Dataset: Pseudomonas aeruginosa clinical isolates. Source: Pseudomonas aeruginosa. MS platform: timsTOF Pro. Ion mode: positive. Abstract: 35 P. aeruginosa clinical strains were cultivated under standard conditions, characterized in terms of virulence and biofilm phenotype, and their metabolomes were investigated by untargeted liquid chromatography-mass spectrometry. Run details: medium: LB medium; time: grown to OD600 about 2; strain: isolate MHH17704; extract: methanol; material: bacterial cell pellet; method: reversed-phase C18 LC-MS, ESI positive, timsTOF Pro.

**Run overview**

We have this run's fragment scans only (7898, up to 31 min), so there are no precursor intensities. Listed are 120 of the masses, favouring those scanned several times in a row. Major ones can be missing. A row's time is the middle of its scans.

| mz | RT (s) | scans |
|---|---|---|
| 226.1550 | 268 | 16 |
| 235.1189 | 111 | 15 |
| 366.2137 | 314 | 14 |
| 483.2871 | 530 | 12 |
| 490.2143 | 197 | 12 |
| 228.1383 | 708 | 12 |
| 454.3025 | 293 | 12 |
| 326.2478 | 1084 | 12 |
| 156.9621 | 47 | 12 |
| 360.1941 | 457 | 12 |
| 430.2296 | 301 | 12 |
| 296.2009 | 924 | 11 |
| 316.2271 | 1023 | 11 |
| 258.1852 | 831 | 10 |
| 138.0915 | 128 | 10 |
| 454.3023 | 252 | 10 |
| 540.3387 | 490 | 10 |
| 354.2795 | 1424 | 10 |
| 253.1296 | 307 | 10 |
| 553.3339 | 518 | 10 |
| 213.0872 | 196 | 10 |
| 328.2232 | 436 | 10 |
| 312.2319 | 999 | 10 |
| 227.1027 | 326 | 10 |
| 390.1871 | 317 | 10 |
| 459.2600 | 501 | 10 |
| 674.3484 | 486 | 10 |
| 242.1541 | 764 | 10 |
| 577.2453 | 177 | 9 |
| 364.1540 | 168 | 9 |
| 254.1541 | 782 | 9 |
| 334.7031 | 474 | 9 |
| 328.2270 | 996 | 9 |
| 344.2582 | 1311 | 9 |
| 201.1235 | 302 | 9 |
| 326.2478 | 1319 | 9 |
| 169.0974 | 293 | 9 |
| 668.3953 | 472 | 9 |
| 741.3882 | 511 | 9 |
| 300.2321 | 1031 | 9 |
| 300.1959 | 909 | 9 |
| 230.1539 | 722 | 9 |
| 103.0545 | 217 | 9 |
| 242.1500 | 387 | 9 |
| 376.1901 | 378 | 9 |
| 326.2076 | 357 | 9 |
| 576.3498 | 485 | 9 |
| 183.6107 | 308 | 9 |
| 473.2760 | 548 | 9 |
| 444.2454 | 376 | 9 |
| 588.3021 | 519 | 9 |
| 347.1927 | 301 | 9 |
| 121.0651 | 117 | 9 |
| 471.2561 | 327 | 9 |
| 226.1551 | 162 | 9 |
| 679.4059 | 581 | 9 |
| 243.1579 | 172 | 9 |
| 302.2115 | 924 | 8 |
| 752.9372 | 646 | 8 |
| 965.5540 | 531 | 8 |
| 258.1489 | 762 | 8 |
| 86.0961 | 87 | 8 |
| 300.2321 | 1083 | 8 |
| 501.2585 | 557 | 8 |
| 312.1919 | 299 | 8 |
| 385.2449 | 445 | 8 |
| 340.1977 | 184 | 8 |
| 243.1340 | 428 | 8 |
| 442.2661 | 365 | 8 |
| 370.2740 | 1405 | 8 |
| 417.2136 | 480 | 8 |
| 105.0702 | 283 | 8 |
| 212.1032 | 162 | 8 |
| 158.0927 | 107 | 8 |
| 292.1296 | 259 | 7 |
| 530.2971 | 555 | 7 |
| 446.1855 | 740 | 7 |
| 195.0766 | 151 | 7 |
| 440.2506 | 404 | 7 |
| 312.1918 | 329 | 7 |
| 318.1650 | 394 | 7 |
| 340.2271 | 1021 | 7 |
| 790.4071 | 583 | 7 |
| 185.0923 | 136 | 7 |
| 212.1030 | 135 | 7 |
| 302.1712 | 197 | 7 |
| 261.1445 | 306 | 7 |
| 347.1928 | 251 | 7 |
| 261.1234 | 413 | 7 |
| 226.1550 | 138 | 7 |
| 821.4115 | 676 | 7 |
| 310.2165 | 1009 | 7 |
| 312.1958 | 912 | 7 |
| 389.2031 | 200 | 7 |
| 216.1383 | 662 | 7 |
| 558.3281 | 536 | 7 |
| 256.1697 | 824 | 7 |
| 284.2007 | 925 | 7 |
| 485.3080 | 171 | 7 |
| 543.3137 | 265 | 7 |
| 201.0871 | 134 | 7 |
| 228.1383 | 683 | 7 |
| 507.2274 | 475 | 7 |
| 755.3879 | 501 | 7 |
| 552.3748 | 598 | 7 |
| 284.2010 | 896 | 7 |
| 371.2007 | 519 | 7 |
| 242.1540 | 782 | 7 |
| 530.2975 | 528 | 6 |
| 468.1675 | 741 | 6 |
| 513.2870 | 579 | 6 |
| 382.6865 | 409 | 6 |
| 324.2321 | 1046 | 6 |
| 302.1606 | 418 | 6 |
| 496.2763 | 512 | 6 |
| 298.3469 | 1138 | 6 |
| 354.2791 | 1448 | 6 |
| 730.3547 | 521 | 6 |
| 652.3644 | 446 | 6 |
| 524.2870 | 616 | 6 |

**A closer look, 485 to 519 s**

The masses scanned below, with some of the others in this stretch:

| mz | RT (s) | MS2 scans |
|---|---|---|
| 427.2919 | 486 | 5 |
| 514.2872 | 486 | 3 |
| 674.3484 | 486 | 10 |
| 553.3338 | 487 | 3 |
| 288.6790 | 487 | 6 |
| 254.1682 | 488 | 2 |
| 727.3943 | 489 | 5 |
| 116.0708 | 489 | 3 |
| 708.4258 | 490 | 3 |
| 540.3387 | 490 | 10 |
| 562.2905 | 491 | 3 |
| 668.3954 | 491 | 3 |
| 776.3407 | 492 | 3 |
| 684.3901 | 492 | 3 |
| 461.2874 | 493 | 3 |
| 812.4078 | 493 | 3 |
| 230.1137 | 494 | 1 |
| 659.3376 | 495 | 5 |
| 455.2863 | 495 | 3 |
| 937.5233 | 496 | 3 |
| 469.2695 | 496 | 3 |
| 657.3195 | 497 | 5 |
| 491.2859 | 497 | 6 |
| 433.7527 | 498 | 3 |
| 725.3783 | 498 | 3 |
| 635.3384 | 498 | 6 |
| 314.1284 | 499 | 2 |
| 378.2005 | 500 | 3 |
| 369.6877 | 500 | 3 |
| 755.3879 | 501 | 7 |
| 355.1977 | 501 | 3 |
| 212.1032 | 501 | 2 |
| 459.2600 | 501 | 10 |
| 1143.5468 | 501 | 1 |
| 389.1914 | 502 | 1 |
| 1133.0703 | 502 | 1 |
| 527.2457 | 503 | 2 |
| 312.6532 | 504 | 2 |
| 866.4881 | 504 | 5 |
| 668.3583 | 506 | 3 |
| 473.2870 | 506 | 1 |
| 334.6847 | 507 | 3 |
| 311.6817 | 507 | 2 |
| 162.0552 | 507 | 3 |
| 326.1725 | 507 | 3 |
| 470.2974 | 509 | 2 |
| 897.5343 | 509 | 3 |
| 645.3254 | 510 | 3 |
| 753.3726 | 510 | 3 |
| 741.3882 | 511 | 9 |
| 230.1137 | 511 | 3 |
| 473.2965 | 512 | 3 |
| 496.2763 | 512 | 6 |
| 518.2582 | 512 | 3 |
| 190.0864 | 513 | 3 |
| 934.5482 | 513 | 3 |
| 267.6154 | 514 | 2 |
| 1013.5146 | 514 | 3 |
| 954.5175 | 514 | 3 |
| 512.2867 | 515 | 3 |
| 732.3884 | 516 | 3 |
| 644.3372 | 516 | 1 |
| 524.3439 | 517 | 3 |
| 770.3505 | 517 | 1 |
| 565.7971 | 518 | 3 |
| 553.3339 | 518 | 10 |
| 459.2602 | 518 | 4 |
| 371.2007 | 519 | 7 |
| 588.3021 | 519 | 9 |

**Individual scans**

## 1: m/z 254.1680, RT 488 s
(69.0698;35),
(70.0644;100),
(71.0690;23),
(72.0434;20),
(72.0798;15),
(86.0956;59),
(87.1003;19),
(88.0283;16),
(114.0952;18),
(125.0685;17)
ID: Small ions: 69.0698 C5H9+.

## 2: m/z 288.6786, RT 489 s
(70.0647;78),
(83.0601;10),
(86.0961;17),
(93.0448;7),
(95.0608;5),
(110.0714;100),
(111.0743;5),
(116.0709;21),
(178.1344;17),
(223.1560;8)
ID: Small ions: 86.0961 C5H12N+, 83.0601 C4H7N2+, 70.0647 C4H8N+. Often a marker: 86.0961 (leucine or isoleucine immonium), 70.0647 (proline immonium); isomers are possible.

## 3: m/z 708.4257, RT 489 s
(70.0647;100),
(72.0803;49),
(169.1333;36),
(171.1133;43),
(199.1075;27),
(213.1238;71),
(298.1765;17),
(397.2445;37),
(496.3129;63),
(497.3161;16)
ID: C34H58N7O9+; most likely C34H57N7O9 as [M+H]+. No structure assigned. Estimated probability 0.90. Likely class: Polypeptides. A better scan would help confirm this.
Fragment ions:
  496.3129 C24H42N5O6+
  298.1765 C14H24N3O4+
  213.1238 C10H17N2O3+
  199.1075 C9H15N2O3+
  171.1133 C8H15N2O2+
  169.1333 C9H17N2O+
  72.0803 C4H10N+
  70.0647 C4H8N+
Possible structures for C34H57N7O9 [M+H]+ (probability):
  CC(C)C(NC(=O)C(NC(=O)C1CCCN1C(=O)C(N)C(C)O)C(C)C)C(=O)NC(C(=O)N1CCCC1C(=O)N1CCCC1C(=O)O)C(C)C: 48%
  not listed: 52%

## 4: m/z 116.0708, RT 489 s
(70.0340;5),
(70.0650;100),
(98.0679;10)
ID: The ion is C5H10NO2+. Estimated probability 1.00. Likely class: Carboxylic acids and derivatives. Possibly formed in the source.
Fragment ions:
  70.0650 C4H8N+ (CH2O2 lost)

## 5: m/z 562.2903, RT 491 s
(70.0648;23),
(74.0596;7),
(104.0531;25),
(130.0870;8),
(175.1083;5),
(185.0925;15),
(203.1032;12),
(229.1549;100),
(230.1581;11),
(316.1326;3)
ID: C24H44N5O8S+; most likely C24H43N5O8S as [M+H]+. No structure assigned. Estimated probability 0.95.
Fragment ions:
  229.1549 C11H21N2O3+
  203.1032 C8H15N2O4+
  185.0925 C8H13N2O3+
  175.1083 C7H15N2O3+
  130.0870 C6H12NO2+
  104.0531 C4H10NS+
  74.0596 C3H8NO+
  70.0648 C4H8N+
Possible structures for C24H43N5O8S [M+H]+ (probability):
  CSCCC(NC(=O)C(NC(=O)C(N)C(C)O)C(C)O)C(=O)N1CCCC1C(=O)NC(CC(C)C)C(=O)O (in silico): 7%
  CCC(C)C(NC(=O)C1CCCN1C(=O)C(CCSC)NC(=O)C(NC(=O)C(N)C(C)O)C(C)O)C(=O)O (in silico): 5%
  not listed: 88%

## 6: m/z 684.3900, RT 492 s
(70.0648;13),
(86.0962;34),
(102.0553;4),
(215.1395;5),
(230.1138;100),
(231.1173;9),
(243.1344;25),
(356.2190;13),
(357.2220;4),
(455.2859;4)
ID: C31H54N7O10+; most likely C31H53N7O10 as [M+H]+. No structure assigned. Estimated probability 0.97. Likely class: Carboxylic acids and derivatives.
Fragment ions:
  243.1344 C11H19N2O4+
  230.1138 C9H16N3O4+
  215.1395 C10H19N2O3+
  86.0962 C5H12N+
  70.0648 C4H8N+

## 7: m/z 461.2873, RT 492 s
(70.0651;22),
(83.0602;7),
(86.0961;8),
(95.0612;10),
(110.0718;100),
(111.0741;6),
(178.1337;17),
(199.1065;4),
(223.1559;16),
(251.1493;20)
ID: Small ions: 110.0718 C5H8N3+, 86.0961 C5H12N+, 83.0602 C4H7N2+, 70.0651 C4H8N+. Often a marker: 110.0718 (histidine immonium), 70.0651 (proline immonium); isomers are possible.

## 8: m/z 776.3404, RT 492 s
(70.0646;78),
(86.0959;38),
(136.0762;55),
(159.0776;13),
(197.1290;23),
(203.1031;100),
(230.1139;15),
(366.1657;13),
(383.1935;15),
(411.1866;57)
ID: Small ions: 136.0762 C8H10NO+. Often a marker: 136.0762 (tyrosine immonium); isomers are possible.

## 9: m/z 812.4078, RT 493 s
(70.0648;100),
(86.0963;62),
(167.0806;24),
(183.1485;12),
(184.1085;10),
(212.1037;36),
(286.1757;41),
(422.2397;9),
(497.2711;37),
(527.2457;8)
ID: Small ions: 86.0963 C5H12N+, 70.0648 C4H8N+. Often a marker: 86.0963 (leucine or isoleucine immonium), 70.0648 (proline immonium); isomers are possible.

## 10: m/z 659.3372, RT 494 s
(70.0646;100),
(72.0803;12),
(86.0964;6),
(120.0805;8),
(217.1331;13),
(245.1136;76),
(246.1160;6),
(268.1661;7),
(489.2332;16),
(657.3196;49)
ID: [M+H]+ of C32H46N6O9; probably CC(NC(=O)C(N)C(C)C)C(=O)N1CCCC1C(=O)NC(Cc1ccccc1)C(=O)N1CCCC1C(=O)NC(CCC(=O)O)C(=O)O or a near isomer. Estimated probability 0.71.
Fragment ions:
  268.1661 C13H22N3O3+
  245.1136 C10H17N2O5+
  217.1331 C13H17N2O+
  120.0805 C8H10N+
  86.0964 C5H12N+
  72.0803 C4H10N+
  70.0646 C4H8N+

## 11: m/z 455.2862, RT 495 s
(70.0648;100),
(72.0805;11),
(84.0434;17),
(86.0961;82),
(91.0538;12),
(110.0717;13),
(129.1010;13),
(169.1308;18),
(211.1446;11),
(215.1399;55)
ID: Ion formula probably C22H39N4O6+. This spectrum alone may not be enough to confirm it. Estimated probability 0.59.
Fragment ions:
  215.1399 C10H19N2O3+
  211.1446 C11H19N2O2+
  110.0717 C5H8N3+
  91.0538 C7H7+
  86.0961 C5H12N+
  72.0805 C4H10N+
  70.0648 C4H8N+

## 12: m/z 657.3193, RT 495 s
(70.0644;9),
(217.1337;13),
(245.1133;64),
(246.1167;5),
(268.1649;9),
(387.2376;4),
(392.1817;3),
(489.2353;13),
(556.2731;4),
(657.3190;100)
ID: Ion formula probably C30H46N6NaO9+. This ion alone may not settle the call. Estimated probability 0.63.
Fragment ions:
  657.3190 C30H46N6NaO9+ precursor
  556.2731 C26H39N5NaO7+ (C4H7NO2 lost)
  392.1817 C19H26N3O6+
  217.1337 C13H17N2O+
  70.0644 C4H8N+

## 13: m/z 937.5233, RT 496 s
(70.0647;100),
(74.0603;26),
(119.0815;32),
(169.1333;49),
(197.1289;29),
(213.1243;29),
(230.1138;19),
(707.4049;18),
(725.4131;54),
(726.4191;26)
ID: Small ions: 119.0815 C4H11N2O2+, 74.0603 C3H8NO+, 70.0647 C4H8N+. Often a marker: 70.0647 (proline immonium); isomers are possible.

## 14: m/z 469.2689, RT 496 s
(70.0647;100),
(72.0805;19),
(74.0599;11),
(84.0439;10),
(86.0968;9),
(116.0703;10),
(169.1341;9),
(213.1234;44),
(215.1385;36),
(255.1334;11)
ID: Small ions: 169.1341 C9H17N2O+, 116.0703 C5H10NO2+, 86.0968 C5H12N+, 74.0599 C3H8NO+, 72.0805 C4H10N+, 70.0647 C4H8N+. Often a marker: 70.0647 (proline immonium); isomers are possible. Tentative formulas, best first: C27H37N2O5+ 0.24.

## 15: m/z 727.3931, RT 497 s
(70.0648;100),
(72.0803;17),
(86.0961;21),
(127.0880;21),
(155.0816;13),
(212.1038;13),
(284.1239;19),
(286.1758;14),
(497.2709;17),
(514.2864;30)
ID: Small ions: 155.0816 C7H11N2O2+, 86.0961 C5H12N+, 70.0648 C4H8N+. Often a marker: 86.0961 (leucine or isoleucine immonium), 70.0648 (proline immonium); isomers are possible.

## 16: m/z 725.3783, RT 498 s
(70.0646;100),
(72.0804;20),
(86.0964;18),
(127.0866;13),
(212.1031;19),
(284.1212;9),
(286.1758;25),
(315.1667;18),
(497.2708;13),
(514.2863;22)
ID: Small ions: 127.0866 C6H11N2O+, 86.0964 C5H12N+, 72.0804 C4H10N+. Often a marker: 86.0964 (leucine or isoleucine immonium); isomers are possible.

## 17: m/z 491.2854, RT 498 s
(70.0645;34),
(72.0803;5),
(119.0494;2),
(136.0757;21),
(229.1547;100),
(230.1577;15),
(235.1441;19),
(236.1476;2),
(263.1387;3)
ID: The ion is C25H39N4O6+. Estimated probability 1.00. Likely class: Carboxylic acids and derivatives.
Fragment ions:
  235.1441 C13H19N2O2+
  229.1547 C11H21N2O3+
  136.0757 C8H10NO+
  72.0803 C4H10N+
  70.0645 C4H8N+

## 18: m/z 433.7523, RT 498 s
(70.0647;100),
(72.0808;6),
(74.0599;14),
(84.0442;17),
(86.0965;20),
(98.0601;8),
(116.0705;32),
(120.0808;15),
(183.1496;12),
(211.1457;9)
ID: Small ions: 120.0808 C8H10N+, 116.0705 C5H10NO2+, 98.0601 C5H8NO+, 86.0965 C5H12N+, 84.0442 C4H6NO+, 74.0599 C3H8NO+, 72.0808 C4H10N+, 70.0647 C4H8N+. Often a marker: 86.0965 (leucine or isoleucine immonium), 84.0442 (glutamate or glutamine fragment), 70.0647 (proline immonium); isomers are possible.

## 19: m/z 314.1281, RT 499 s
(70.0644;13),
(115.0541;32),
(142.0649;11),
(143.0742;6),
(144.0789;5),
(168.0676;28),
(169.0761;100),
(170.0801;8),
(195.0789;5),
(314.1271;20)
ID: Small ions: 142.0649 C10H8N+, 115.0541 C9H7+.

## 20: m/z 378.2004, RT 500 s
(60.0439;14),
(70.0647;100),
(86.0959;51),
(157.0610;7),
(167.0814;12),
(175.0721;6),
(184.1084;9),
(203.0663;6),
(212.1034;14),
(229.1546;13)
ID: Small ions: 167.0814 C8H11N2O2+, 157.0610 C6H9N2O3+, 70.0647 C4H8N+, 60.0439 C2H6NO+. Often a marker: 70.0647 (proline immonium); isomers are possible.

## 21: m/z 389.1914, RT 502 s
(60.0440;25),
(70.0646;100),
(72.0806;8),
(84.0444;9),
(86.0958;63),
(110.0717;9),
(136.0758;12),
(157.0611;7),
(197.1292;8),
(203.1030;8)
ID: Small ions: 157.0611 C6H9N2O3+, 136.0758 C8H10NO+, 110.0717 C5H8N3+, 84.0444 C4H6NO+, 72.0806 C4H10N+, 60.0440 C2H6NO+.

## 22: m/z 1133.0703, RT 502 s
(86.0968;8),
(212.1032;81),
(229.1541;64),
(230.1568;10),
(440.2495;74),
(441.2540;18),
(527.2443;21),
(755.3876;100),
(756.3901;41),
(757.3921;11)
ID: Small ions: 86.0968 C5H12N+.

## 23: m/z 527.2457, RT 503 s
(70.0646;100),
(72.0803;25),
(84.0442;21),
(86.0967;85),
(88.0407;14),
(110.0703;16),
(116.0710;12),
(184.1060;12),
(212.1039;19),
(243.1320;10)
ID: Small ions: 116.0710 C5H10NO2+, 86.0967 C5H12N+, 84.0442 C4H6NO+, 72.0803 C4H10N+, 70.0646 C4H8N+. Often a marker: 86.0967 (leucine or isoleucine immonium), 84.0442 (glutamate or glutamine fragment), 70.0646 (proline immonium); isomers are possible.

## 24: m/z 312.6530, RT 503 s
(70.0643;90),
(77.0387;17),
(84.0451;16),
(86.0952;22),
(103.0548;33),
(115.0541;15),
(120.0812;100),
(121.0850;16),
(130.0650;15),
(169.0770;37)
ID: Small ions: 103.0548 C8H7+, 84.0451 C4H6NO+, 77.0387 C6H5+. Often a marker: 84.0451 (glutamate or glutamine fragment); isomers are possible.

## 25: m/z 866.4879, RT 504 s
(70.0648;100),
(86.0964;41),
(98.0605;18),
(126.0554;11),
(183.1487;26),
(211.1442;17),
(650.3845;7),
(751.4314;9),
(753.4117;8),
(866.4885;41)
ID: Small ions: 126.0554 C6H8NO2+, 98.0605 C5H8NO+, 86.0964 C5H12N+, 70.0648 C4H8N+. Often a marker: 86.0964 (leucine or isoleucine immonium), 70.0648 (proline immonium); isomers are possible.

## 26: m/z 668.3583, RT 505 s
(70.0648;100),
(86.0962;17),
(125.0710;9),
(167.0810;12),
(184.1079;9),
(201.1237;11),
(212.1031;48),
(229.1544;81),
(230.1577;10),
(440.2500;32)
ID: C30H50N7O10+; most likely C30H49N7O10 as [M+H]+. No structure assigned. Estimated probability 0.97.
Fragment ions:
  229.1544 C11H21N2O3+
  212.1031 C9H14N3O3+
  201.1237 C9H17N2O3+
  184.1079 C8H14N3O2+
  167.0810 C8H11N2O2+
  125.0710 C6H9N2O+
  86.0962 C5H12N+
  70.0648 C4H8N+

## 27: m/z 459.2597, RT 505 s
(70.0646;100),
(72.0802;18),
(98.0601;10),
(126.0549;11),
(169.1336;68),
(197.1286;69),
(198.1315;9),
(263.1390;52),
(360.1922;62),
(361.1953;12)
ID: C24H35N4O5+; most likely C24H34N4O5 as [M+H]+. No structure assigned. Estimated probability 1.00. Likely class: Polypeptides.
Fragment ions:
  360.1922 C19H26N3O4+ (C5H9NO lost)
  263.1390 C14H19N2O3+ (C10H16N2O2 lost)
  197.1286 C10H17N2O2+
  169.1336 C9H17N2O+
  126.0549 C6H8NO2+
  98.0601 C5H8NO+
  72.0802 C4H10N+
  70.0646 C4H8N+
Possible structures for C24H34N4O5 [M+H]+ (probability):
  CC(C)C(N)C(=O)N1CCCC1C(=O)N1CCCC1C(=O)NC(Cc1ccccc1)C(=O)O (in silico): 22%
  not listed: 78%

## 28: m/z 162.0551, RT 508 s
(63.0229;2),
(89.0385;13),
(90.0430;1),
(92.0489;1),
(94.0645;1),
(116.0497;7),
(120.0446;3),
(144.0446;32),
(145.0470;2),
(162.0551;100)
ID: C9H8NO2+; most likely C9H7NO2 as [M+H]+. No structure assigned. Estimated probability 0.97.
Fragment ions:
  162.0551 C9H8NO2+ precursor
  144.0446 C9H6NO+ (H2O lost)
  120.0446 C7H6NO+ (C2H2O lost)
  116.0497 C8H6N+ (CH2O2 lost)
  92.0489 C6H6N+ (C3H2O2 lost)
  89.0385 C7H5+ (C2H3NO2 lost)
  63.0229 C5H3+ (C4H5NO2 lost)
Possible structures for C9H7NO2 [M+H]+ (probability):
  2,4-Quinolinediol, Oc1cc(O)c2ccccc2n1: 21%
  2,8-Quinolinediol, O=c1ccc2cccc(O)c2[nH]1: 6%
  quinoline-2,6-diol, Oc1ccc2nc(O)ccc2c1: 4%
  7-hydroxy-1H-quinolin-2-one, O=c1ccc2ccc(O)cc2[nH]1: 4%
  not listed: 65%

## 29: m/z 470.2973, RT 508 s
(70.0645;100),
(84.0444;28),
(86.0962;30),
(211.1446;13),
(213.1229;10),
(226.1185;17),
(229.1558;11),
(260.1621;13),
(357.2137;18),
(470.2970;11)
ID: C22H40N5O6+; most likely C22H39N5O6 as [M+H]+. No structure assigned. Estimated probability 0.96.
Fragment ions:
  470.2970 C22H40N5O6+ precursor
  357.2137 C16H29N4O5+ (C6H11NO lost)
  229.1558 C11H21N2O3+
  226.1185 C10H16N3O3+
  213.1229 C10H17N2O3+
  211.1446 C11H19N2O2+
  86.0962 C5H12N+
  84.0444 C4H6NO+
  70.0645 C4H8N+

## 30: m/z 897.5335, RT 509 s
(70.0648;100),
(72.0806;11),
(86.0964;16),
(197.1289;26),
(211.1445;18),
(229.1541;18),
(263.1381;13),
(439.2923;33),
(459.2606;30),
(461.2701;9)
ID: Small ions: 86.0964 C5H12N+, 72.0806 C4H10N+, 70.0648 C4H8N+. Often a marker: 86.0964 (leucine or isoleucine immonium), 70.0648 (proline immonium); isomers are possible.

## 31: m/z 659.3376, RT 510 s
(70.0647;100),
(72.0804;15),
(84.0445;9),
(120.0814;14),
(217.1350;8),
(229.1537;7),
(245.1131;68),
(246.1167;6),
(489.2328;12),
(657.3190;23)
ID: [M+H]+ of C32H46N6O9; probably CC(NC(=O)C(N)C(C)C)C(=O)N1CCCC1C(=O)NC(Cc1ccccc1)C(=O)N1CCCC1C(=O)NC(CCC(=O)O)C(=O)O or a near isomer. Estimated probability 0.70.
Fragment ions:
  489.2328 C19H33N6O9+ (C13H14 lost)
  245.1131 C10H17N2O5+
  120.0814 C8H10N+
  84.0445 C4H6NO+
  72.0804 C4H10N+
  70.0647 C4H8N+

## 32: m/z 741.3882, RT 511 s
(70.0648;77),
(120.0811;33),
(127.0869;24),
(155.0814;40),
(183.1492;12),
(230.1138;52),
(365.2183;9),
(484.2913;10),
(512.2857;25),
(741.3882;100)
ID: Small ions: 155.0814 C7H11N2O2+, 127.0869 C6H11N2O+, 120.0811 C8H10N+, 70.0648 C4H8N+. Often a marker: 120.0811 (phenylalanine immonium), 70.0648 (proline immonium); isomers are possible.

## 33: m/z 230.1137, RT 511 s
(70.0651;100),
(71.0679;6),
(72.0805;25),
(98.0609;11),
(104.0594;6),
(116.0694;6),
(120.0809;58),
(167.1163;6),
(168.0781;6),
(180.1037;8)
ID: C9H16N3O4+; most likely C9H15N3O4 as [M+H]+. No structure assigned. Estimated probability 0.80.
Fragment ions:
  120.0809 C8H10N+ (CH6N2O4 lost)
  98.0609 C5H8NO+ (C4H8N2O3 lost)
  72.0805 C4H10N+ (C5H6N2O4 lost)
  70.0651 C4H8N+ (C5H8N2O4 lost)

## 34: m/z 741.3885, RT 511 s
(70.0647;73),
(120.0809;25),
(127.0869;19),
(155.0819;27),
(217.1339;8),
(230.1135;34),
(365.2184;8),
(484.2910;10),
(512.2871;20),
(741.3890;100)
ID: Small ions: 155.0819 C7H11N2O2+, 127.0869 C6H11N2O+, 120.0809 C8H10N+, 70.0647 C4H8N+. Often a marker: 120.0809 (phenylalanine immonium), 70.0647 (proline immonium); isomers are possible. Tentative formulas, best first: C39H57N4O8S+ 0.18.

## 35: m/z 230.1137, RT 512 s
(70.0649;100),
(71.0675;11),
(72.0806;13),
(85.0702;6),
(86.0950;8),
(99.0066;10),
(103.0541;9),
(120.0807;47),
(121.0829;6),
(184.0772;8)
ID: Ion formula probably C9H16N3O4+. Estimated probability 0.60. Likely class: Carboxylic acids and derivatives.
Fragment ions:
  120.0807 C8H10N+ (CH6N2O4 lost)
  103.0541 C8H7+
  72.0806 C4H10N+ (C5H6N2O4 lost)
  70.0649 C4H8N+ (C5H8N2O4 lost)

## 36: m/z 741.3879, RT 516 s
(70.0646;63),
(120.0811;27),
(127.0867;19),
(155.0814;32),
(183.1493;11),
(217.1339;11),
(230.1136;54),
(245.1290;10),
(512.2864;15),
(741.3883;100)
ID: Small ions: 155.0814 C7H11N2O2+, 127.0867 C6H11N2O+, 120.0811 C8H10N+. Often a marker: 120.0811 (phenylalanine immonium); isomers are possible.

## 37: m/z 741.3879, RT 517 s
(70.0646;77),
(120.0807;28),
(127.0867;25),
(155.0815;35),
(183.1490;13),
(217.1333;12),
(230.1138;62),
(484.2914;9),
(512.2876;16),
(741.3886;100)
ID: Small ions: 155.0815 C7H11N2O2+, 127.0867 C6H11N2O+, 120.0807 C8H10N+. Often a marker: 120.0807 (phenylalanine immonium); isomers are possible.

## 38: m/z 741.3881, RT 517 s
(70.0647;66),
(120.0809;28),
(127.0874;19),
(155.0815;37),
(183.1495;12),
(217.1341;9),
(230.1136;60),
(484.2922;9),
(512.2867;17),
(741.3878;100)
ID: Small ions: 155.0815 C7H11N2O2+, 120.0809 C8H10N+, 70.0647 C4H8N+. Often a marker: 120.0809 (phenylalanine immonium), 70.0647 (proline immonium); isomers are possible.

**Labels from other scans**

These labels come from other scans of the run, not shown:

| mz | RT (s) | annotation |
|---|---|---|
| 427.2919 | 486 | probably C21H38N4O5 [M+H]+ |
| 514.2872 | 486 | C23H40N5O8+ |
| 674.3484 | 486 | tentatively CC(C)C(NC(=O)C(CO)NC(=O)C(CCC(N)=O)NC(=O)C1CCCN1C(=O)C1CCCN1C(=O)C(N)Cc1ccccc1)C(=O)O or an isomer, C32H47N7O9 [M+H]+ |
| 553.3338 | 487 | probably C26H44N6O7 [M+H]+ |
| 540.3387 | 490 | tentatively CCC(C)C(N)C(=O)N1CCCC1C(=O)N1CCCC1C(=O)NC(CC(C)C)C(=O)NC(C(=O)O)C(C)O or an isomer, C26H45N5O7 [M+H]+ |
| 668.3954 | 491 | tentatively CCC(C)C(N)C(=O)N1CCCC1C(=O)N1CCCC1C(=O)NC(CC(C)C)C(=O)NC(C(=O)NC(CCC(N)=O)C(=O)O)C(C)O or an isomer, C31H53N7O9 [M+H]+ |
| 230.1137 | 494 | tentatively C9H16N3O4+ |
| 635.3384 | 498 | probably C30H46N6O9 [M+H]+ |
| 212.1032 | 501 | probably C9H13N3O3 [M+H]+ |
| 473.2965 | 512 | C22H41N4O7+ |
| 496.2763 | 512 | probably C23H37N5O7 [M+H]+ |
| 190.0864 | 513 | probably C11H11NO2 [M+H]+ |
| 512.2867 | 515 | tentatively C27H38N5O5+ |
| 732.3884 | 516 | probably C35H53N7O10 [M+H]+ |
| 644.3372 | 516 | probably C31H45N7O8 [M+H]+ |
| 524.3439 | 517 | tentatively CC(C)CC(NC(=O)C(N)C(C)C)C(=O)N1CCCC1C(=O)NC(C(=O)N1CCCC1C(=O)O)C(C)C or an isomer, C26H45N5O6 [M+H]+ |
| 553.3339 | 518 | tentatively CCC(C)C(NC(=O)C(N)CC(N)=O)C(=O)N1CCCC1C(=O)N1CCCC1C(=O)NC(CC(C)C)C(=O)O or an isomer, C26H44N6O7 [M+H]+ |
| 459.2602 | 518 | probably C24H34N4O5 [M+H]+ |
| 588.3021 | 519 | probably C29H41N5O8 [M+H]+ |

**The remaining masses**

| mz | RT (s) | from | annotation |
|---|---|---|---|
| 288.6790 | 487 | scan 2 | not assigned |
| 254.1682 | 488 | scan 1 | not assigned |
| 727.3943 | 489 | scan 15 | not assigned |
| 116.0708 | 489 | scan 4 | C5H10NO2+ |
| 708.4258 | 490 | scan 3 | probably C34H57N7O9 [M+H]+ |
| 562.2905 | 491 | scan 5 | probably C24H43N5O8S [M+H]+ |
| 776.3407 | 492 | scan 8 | not assigned |
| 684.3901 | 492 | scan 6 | probably C31H53N7O10 [M+H]+ |
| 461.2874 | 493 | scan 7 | not assigned |
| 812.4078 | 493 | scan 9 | not assigned |
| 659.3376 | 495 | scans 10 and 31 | likely CC(NC(=O)C(N)C(C)C)C(=O)N1CCCC1C(=O)NC(Cc1ccccc1)C(=O)N1CCCC1C(=O)NC(CCC(=O)O)C(=O)O or an isomer, C32H46N6O9 [M+H]+ |
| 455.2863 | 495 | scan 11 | tentatively C22H39N4O6+ |
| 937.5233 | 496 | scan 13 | not assigned |
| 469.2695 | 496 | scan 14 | not assigned |
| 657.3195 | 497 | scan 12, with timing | probably [M+Na]+ of the molecule that gives 635.3384 (C30H46N6O9) |
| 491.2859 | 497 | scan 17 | C25H39N4O6+ |
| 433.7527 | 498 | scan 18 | not assigned |
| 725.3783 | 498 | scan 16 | not assigned |
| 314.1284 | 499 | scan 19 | not assigned |
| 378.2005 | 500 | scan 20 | not assigned |
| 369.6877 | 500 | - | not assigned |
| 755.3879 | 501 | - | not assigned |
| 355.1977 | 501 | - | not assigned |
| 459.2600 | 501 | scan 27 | probably C24H34N4O5 [M+H]+ |
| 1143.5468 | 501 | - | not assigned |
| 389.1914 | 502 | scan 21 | not assigned |
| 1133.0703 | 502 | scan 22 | not assigned |
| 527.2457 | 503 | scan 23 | not assigned |
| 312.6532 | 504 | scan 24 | not assigned |
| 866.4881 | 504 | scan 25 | not assigned |
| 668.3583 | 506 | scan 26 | probably C30H49N7O10 [M+H]+ |
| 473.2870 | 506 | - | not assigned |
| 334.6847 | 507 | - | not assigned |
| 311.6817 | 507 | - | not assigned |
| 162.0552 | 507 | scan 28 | probably C9H7NO2 [M+H]+ |
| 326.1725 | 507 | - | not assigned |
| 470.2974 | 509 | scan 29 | probably C22H39N5O6 [M+H]+ |
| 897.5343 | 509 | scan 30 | not assigned |
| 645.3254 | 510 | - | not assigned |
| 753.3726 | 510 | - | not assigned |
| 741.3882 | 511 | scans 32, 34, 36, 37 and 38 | not assigned |
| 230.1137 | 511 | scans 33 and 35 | probably C9H15N3O4 [M+H]+ |
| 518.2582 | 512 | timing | probably [M+Na]+ of the molecule that gives 496.2763 (C23H37N5O7) |
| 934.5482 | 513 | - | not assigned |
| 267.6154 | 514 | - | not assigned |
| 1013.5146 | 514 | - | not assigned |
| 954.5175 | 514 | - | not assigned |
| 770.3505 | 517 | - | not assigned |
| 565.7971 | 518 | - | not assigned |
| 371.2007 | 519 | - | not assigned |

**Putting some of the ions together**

- At 498 s, 2 masses probably come from one molecule, C30H46N6O9: 635.3384 [M+H]+ and 657.3195 [M+Na]+.
- At 512 s, 2 masses probably come from one molecule, C23H37N5O7: 496.2763 [M+H]+ and 518.2582 [M+Na]+.